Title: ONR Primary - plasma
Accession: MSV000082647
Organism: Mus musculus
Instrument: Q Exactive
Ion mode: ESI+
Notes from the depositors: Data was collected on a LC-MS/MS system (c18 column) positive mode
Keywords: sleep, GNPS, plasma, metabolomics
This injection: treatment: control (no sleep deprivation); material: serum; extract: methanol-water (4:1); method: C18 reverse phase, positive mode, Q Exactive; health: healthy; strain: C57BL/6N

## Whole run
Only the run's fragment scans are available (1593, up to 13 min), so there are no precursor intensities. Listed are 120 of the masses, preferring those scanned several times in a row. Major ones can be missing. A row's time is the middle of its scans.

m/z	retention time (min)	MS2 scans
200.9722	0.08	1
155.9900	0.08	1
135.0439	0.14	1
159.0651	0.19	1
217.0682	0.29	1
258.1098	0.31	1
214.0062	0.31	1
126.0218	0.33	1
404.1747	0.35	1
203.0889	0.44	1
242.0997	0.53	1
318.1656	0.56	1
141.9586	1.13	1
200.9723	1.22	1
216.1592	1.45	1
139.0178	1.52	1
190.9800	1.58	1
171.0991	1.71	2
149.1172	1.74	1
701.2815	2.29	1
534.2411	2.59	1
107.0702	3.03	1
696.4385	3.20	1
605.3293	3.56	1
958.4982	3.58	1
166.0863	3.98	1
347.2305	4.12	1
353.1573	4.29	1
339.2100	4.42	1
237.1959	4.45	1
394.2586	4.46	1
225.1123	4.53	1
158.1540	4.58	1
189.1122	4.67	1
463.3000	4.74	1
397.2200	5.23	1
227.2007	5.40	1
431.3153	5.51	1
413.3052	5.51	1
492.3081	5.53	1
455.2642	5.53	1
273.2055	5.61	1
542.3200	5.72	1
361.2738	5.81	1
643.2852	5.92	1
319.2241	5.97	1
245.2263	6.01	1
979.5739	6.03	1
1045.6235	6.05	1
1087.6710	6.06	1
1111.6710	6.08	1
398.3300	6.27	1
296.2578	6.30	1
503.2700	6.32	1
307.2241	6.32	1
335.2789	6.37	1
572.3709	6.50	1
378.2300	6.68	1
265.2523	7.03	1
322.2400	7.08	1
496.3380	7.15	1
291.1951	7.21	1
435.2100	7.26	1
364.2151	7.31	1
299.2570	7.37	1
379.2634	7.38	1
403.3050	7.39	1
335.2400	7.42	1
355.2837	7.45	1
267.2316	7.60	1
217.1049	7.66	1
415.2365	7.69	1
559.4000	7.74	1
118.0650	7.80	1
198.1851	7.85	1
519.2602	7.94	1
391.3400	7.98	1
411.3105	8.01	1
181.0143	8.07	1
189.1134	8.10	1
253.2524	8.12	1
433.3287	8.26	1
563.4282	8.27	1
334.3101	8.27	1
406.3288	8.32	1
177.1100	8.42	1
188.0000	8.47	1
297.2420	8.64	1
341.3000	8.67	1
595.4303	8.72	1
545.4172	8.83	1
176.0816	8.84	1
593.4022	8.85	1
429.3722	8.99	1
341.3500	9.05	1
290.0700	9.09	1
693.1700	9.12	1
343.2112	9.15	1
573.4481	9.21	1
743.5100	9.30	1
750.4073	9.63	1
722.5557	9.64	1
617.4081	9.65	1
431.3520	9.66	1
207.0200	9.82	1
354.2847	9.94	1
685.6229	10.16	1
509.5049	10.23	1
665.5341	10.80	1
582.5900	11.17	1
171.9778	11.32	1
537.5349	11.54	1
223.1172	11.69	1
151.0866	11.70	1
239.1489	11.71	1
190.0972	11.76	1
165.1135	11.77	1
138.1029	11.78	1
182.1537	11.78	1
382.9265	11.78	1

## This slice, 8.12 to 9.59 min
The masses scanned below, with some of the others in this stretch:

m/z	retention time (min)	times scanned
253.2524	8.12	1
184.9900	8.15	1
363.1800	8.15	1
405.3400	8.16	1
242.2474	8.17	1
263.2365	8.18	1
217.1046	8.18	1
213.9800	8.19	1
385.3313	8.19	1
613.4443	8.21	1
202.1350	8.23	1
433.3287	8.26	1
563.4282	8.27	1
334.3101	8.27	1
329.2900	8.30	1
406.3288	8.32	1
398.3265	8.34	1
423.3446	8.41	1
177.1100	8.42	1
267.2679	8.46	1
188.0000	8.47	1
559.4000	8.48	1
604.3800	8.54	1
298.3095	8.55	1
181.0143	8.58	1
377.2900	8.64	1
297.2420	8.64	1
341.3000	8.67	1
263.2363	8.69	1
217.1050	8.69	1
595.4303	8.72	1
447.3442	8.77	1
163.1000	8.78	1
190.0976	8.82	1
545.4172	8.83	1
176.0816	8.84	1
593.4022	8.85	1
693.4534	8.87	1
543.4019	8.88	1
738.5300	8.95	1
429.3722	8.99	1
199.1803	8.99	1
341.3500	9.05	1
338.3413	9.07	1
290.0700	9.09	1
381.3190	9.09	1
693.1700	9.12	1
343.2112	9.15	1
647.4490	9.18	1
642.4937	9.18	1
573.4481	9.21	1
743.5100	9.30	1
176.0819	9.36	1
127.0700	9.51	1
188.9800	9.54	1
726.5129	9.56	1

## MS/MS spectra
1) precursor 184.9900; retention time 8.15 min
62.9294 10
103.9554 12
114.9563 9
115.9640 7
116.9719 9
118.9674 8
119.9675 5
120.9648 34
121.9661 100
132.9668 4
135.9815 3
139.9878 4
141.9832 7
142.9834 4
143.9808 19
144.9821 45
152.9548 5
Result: Likely inorganic or metal-containing ion.

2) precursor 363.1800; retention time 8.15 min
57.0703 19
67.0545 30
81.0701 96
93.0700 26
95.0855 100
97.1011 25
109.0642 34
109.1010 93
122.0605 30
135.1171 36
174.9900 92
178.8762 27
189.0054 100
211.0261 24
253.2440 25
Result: Best ion formula, uncertain: C20H27O6+.
Fragment ions: 57.0703 C4H9+; 67.0545 C5H7+; 81.0701 C6H9+; 93.0700 C7H9+; 95.0855 C7H11+; 97.1011 C7H13+; 109.0642 C7H9O+; 109.1010 C8H13+; 135.1171 C10H15+
Structure candidates for C20H26O6 [M+H]+, most likely first: CC(C)C12OC1C1OC13C1(C)CCC4=C(COC4=O)C1CCC3(O)C2O (13%); none of these (87%)

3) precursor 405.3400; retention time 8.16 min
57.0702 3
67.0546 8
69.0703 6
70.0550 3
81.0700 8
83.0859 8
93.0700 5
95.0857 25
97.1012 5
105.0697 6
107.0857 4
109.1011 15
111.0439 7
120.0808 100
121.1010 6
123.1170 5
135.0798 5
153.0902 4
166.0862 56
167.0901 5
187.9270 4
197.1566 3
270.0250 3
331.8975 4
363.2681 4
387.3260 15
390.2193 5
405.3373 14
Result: Low-mass fragments fit 121.1010 C9H13+, 120.0808 C8H10N+, 111.0439 C6H7O2+, 109.1011 C8H13+, 105.0697 C8H9+, 95.0857 C7H11+, 93.0700 C7H9+, 83.0859 C6H11+, 81.0700 C6H9+, 69.0703 C5H9+, 67.0546 C5H7+. Often a marker: 120.0808 (phenylalanine immonium); isomers are possible.

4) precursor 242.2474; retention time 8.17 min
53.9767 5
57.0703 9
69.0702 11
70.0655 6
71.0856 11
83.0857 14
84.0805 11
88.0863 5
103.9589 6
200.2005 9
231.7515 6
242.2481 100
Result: C15H32NO+; most likely C15H31NO as [M+H]+. No structure assigned.
Fragment ions: 57.0703 C4H9+; 69.0702 C5H9+; 70.0655 C4H8N+; 71.0856 C5H11+; 83.0857 C6H11+; 84.0805 C5H10N+; 200.2005 C12H26NO+ (C3H6 lost); 242.2481 C15H32NO+ (precursor)
Structure candidates for C15H31NO [M+H]+, most likely first: octapinol, CCCC(CCC)CC1CCN(CCO)CC1 (8%); 3-(dodec-1-enylamino)propan-1-ol, CCCCCCCCCCC=CNCCCO (4%); none of these (88%)

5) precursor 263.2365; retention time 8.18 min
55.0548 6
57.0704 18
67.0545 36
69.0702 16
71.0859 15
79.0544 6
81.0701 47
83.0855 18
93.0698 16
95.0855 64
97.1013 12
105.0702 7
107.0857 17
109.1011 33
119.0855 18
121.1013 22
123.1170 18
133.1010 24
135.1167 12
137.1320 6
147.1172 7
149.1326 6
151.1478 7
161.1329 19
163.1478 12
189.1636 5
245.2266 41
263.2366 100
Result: Ion formula C18H31O+; adduct and structure open. Class: Fatty Acyls.
Fragment ions: 55.0548 C4H7+; 57.0704 C4H9+; 67.0545 C5H7+; 69.0702 C5H9+; 71.0859 C5H11+; 79.0544 C6H7+; 81.0701 C6H9+; 83.0855 C6H11+; 93.0698 C7H9+; 95.0855 C7H11+; 97.1013 C7H13+; 105.0702 C8H9+; 107.0857 C8H11+; 109.1011 C8H13+; 119.0855 C9H11+; 121.1013 C9H13+; 123.1170 C9H15+; 133.1010 C10H13+; 135.1167 C10H15+; 137.1320 C10H17+; 147.1172 C11H15+; 149.1326 C11H17+; 151.1478 C11H19+; 161.1329 C12H17+; 163.1478 C12H19+; 189.1636 C14H21+ (C4H10O lost); 245.2266 C18H29+ (H2O lost); 263.2366 C18H31O+ (precursor)

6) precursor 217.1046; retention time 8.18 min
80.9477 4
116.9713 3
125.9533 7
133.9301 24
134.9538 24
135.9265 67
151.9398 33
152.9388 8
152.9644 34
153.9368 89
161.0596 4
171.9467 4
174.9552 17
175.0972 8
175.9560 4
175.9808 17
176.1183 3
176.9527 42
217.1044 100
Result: Likely inorganic or metal-containing ion.

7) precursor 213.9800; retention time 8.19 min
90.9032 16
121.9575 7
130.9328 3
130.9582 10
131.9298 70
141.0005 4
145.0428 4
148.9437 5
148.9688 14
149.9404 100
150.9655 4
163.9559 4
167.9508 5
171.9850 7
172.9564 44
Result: Likely inorganic or metal-containing ion.

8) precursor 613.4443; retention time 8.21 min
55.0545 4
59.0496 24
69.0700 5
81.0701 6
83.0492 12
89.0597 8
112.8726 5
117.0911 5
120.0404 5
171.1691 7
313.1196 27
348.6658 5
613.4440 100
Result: Best ion formula, uncertain: C36H62NaO6+. A better scan would help confirm this.
Fragment ions: 55.0545 C4H7+; 59.0496 C3H7O+; 69.0700 C5H9+; 81.0701 C6H9+; 83.0492 C5H7O+; 117.0911 C6H13O2+; 613.4440 C36H62NaO6+ (precursor)

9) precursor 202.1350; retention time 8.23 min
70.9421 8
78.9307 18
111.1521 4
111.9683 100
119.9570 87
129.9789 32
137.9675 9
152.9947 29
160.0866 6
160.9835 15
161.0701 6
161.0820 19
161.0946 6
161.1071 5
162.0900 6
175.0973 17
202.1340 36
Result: Low-mass fragments fit 161.1071 C10H13N2+, 160.0866 C9H10N3+.

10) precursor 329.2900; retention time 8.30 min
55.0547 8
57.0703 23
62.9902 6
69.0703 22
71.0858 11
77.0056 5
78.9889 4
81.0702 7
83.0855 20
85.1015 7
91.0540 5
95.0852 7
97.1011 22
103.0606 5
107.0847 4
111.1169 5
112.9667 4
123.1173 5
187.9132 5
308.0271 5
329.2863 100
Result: Low-mass fragments fit 123.1173 C9H15+, 111.1169 C8H15+, 97.1011 C7H13+, 95.0852 C7H11+, 91.0540 C7H7+, 85.1015 C6H13+, 83.0855 C6H11+, 81.0702 C6H9+, 71.0858 C5H11+, 69.0703 C5H9+, 57.0703 C4H9+, 55.0547 C4H7+. Often a marker: 91.0540 (benzyl or tropylium); isomers are possible.

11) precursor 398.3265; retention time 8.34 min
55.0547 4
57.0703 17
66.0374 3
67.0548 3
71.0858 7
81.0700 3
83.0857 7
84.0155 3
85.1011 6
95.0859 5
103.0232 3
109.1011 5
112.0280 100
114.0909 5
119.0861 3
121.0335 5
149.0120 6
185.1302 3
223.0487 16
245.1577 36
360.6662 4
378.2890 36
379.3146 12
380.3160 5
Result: Best ion formula, uncertain: C23H44NO4+. A better scan would help confirm this. Some main peaks are unassigned, so the spectrum may be mixed.

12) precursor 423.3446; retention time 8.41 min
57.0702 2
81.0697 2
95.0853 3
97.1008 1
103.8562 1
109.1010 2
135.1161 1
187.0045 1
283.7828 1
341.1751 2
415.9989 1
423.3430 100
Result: Best ion formula, uncertain: C24H48NaO4+.
Fragment ions: 57.0702 C4H9+; 81.0697 C6H9+; 95.0853 C7H11+; 97.1008 C7H13+; 109.1010 C8H13+; 135.1161 C10H15+; 423.3430 C24H48NaO4+ (precursor)
Structure candidates for C24H48O4 [M+Na]+, most likely first: 6-hydroxyhexyl 12-hydroxyoctadecanoate, CCCCCCC(O)CCCCCCCCCCC(=O)OCCCCCCO (16%); 2-butoxyethyl 12-hydroxyoctadecanoate, CCCCCCC(O)CCCCCCCCCCC(=O)OCCOCCCC (3%); none of these (81%)

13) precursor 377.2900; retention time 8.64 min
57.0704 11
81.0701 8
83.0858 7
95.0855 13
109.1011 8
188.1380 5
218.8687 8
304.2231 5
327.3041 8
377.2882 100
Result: Best ion formula, uncertain: C20H41O6+.
Fragment ions: 57.0704 C4H9+; 81.0701 C6H9+; 83.0858 C6H11+; 95.0855 C7H11+; 109.1011 C8H13+; 377.2882 C20H41O6+ (precursor)
Structure candidates for C20H40O6 [M+H]+, most likely first: 1-hydroxybutan-2-yl 9,10,16-trihydroxyhexadecanoate, CCC(CO)OC(=O)CCCCCCCC(O)C(O)CCCCCCO (12%); [3-(2,3-dihydroxypropoxy)-2-hydroxypropyl] tetradecanoate, CCCCCCCCCCCCCC(=O)OCC(O)COCC(O)CO (6%); CCCCCCCCCCCCCC(=O)OC(CO)COCC(O)CO (4%); none of these (78%)

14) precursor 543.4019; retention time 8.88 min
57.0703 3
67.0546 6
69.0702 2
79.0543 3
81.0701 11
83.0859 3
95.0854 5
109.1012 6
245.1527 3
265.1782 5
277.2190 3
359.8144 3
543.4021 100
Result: Low-mass fragments fit 109.1012 C8H13+, 95.0854 C7H11+, 83.0859 C6H11+, 81.0701 C6H9+, 79.0543 C6H7+, 69.0702 C5H9+, 67.0546 C5H7+, 57.0703 C4H9+. Candidate ion formulas, none certain: C32H56NaO5+, score 0.15.

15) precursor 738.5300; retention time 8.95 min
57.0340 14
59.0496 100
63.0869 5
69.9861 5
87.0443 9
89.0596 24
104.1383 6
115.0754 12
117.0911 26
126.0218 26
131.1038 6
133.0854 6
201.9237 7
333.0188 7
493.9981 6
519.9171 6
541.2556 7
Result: Low-mass fragments fit 117.0911 C6H13O2+, 115.0754 C6H11O2+, 89.0596 C4H9O2+, 87.0443 C4H7O2+, 59.0496 C3H7O+, 57.0340 C3H5O+. Often a marker: 89.0596 (polyethylene glycol unit); isomers are possible.

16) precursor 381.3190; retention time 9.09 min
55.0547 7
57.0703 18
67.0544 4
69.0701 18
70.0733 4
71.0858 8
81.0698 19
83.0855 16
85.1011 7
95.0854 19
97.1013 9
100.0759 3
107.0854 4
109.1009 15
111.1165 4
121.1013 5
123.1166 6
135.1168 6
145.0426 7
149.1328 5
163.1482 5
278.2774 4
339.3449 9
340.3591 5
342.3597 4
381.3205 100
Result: Low-mass fragments fit 163.1482 C12H19+, 149.1328 C11H17+, 135.1168 C10H15+, 123.1166 C9H15+, 121.1013 C9H13+, 111.1165 C8H15+, 109.1009 C8H13+, 107.0854 C8H11+, 100.0759 C5H10NO+, 97.1013 C7H13+, 95.0854 C7H11+, 85.1011 C6H13+, 83.0855 C6H11+, 81.0698 C6H9+, 71.0858 C5H11+, 69.0701 C5H9+, 67.0544 C5H7+, 57.0703 C4H9+, 55.0547 C4H7+.

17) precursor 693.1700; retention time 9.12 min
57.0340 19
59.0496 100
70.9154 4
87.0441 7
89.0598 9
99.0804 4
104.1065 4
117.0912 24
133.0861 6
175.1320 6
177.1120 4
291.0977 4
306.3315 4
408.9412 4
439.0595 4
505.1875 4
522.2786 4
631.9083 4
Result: Low-mass fragments fit 133.0861 C6H13O3+, 117.0912 C6H13O2+, 89.0598 C4H9O2+, 87.0441 C4H7O2+, 59.0496 C3H7O+, 57.0340 C3H5O+.

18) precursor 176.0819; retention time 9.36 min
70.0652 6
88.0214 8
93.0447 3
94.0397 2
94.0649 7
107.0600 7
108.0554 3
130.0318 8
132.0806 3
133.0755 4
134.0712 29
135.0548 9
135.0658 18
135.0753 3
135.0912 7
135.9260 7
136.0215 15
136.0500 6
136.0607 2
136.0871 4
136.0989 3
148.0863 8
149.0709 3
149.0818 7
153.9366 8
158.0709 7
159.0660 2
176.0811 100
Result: Ion formula C9H10N3O+; adduct and structure open.

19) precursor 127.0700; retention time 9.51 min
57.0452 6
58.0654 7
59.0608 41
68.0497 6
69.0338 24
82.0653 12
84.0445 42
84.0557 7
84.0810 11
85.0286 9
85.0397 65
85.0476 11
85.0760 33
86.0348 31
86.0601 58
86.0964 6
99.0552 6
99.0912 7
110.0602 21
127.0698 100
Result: Low-mass fragments fit 58.0654 C3H8N+.

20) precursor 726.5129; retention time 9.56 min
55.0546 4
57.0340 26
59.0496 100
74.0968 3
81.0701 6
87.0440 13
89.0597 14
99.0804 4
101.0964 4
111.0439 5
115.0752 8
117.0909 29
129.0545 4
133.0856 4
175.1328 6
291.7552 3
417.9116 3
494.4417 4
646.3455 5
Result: Low-mass fragments fit 117.0909 C6H13O2+, 115.0752 C6H11O2+, 89.0597 C4H9O2+, 87.0440 C4H7O2+, 81.0701 C6H9+, 59.0496 C3H7O+, 57.0340 C3H5O+. Candidate ion formulas, none certain: C40H72NO10+, score 0.49.

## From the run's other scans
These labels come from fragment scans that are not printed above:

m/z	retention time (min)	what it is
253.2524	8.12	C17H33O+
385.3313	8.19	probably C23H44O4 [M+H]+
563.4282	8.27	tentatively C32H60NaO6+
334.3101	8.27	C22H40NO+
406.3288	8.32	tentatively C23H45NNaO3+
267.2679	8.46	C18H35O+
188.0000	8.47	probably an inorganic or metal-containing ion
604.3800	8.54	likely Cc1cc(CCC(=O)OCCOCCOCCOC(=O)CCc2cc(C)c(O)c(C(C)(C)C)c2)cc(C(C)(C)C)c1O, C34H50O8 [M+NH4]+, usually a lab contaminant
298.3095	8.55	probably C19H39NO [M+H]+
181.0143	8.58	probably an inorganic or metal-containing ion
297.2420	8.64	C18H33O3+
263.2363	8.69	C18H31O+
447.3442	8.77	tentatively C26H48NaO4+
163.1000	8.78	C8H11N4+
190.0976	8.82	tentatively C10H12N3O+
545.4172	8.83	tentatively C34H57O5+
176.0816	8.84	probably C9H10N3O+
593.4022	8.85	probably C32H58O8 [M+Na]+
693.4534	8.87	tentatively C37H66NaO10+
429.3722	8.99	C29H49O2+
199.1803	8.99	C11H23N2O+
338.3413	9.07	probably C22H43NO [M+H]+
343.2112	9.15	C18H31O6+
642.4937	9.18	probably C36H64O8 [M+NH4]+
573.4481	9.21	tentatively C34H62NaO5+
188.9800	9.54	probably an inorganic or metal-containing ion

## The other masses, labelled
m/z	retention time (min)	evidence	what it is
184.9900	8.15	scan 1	probably an inorganic or metal-containing ion
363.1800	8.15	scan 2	tentatively C20H27O6+
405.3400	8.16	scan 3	unknown
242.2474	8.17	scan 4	probably C15H31NO [M+H]+
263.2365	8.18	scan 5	C18H31O+
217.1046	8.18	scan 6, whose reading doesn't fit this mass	unknown
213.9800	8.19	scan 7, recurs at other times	probably an inorganic or metal-containing ion (perhaps background, or a peak's tail)
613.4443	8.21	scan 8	tentatively C36H62NaO6+
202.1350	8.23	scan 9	unknown
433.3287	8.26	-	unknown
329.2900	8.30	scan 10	unknown
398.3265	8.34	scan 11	tentatively C23H44NO4+ (the spectrum may be mixed)
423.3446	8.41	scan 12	tentatively C24H48NaO4+
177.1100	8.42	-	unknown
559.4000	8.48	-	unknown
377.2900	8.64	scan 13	tentatively C20H41O6+
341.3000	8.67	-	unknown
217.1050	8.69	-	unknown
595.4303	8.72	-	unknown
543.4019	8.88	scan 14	unknown
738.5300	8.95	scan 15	unknown
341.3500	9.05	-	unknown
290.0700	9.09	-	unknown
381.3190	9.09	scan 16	unknown
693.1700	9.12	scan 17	unknown
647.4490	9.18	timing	probably [M+Na]+ of the molecule that gives 642.4937 (C36H64O8)
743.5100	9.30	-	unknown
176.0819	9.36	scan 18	probably C9H10N3O+
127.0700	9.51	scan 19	unknown
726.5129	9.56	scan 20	unknown

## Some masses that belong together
- At 9.18 min, 2 masses probably come from one molecule, C36H64O8: 642.4937 [M+NH4]+ and 647.4490 [M+Na]+.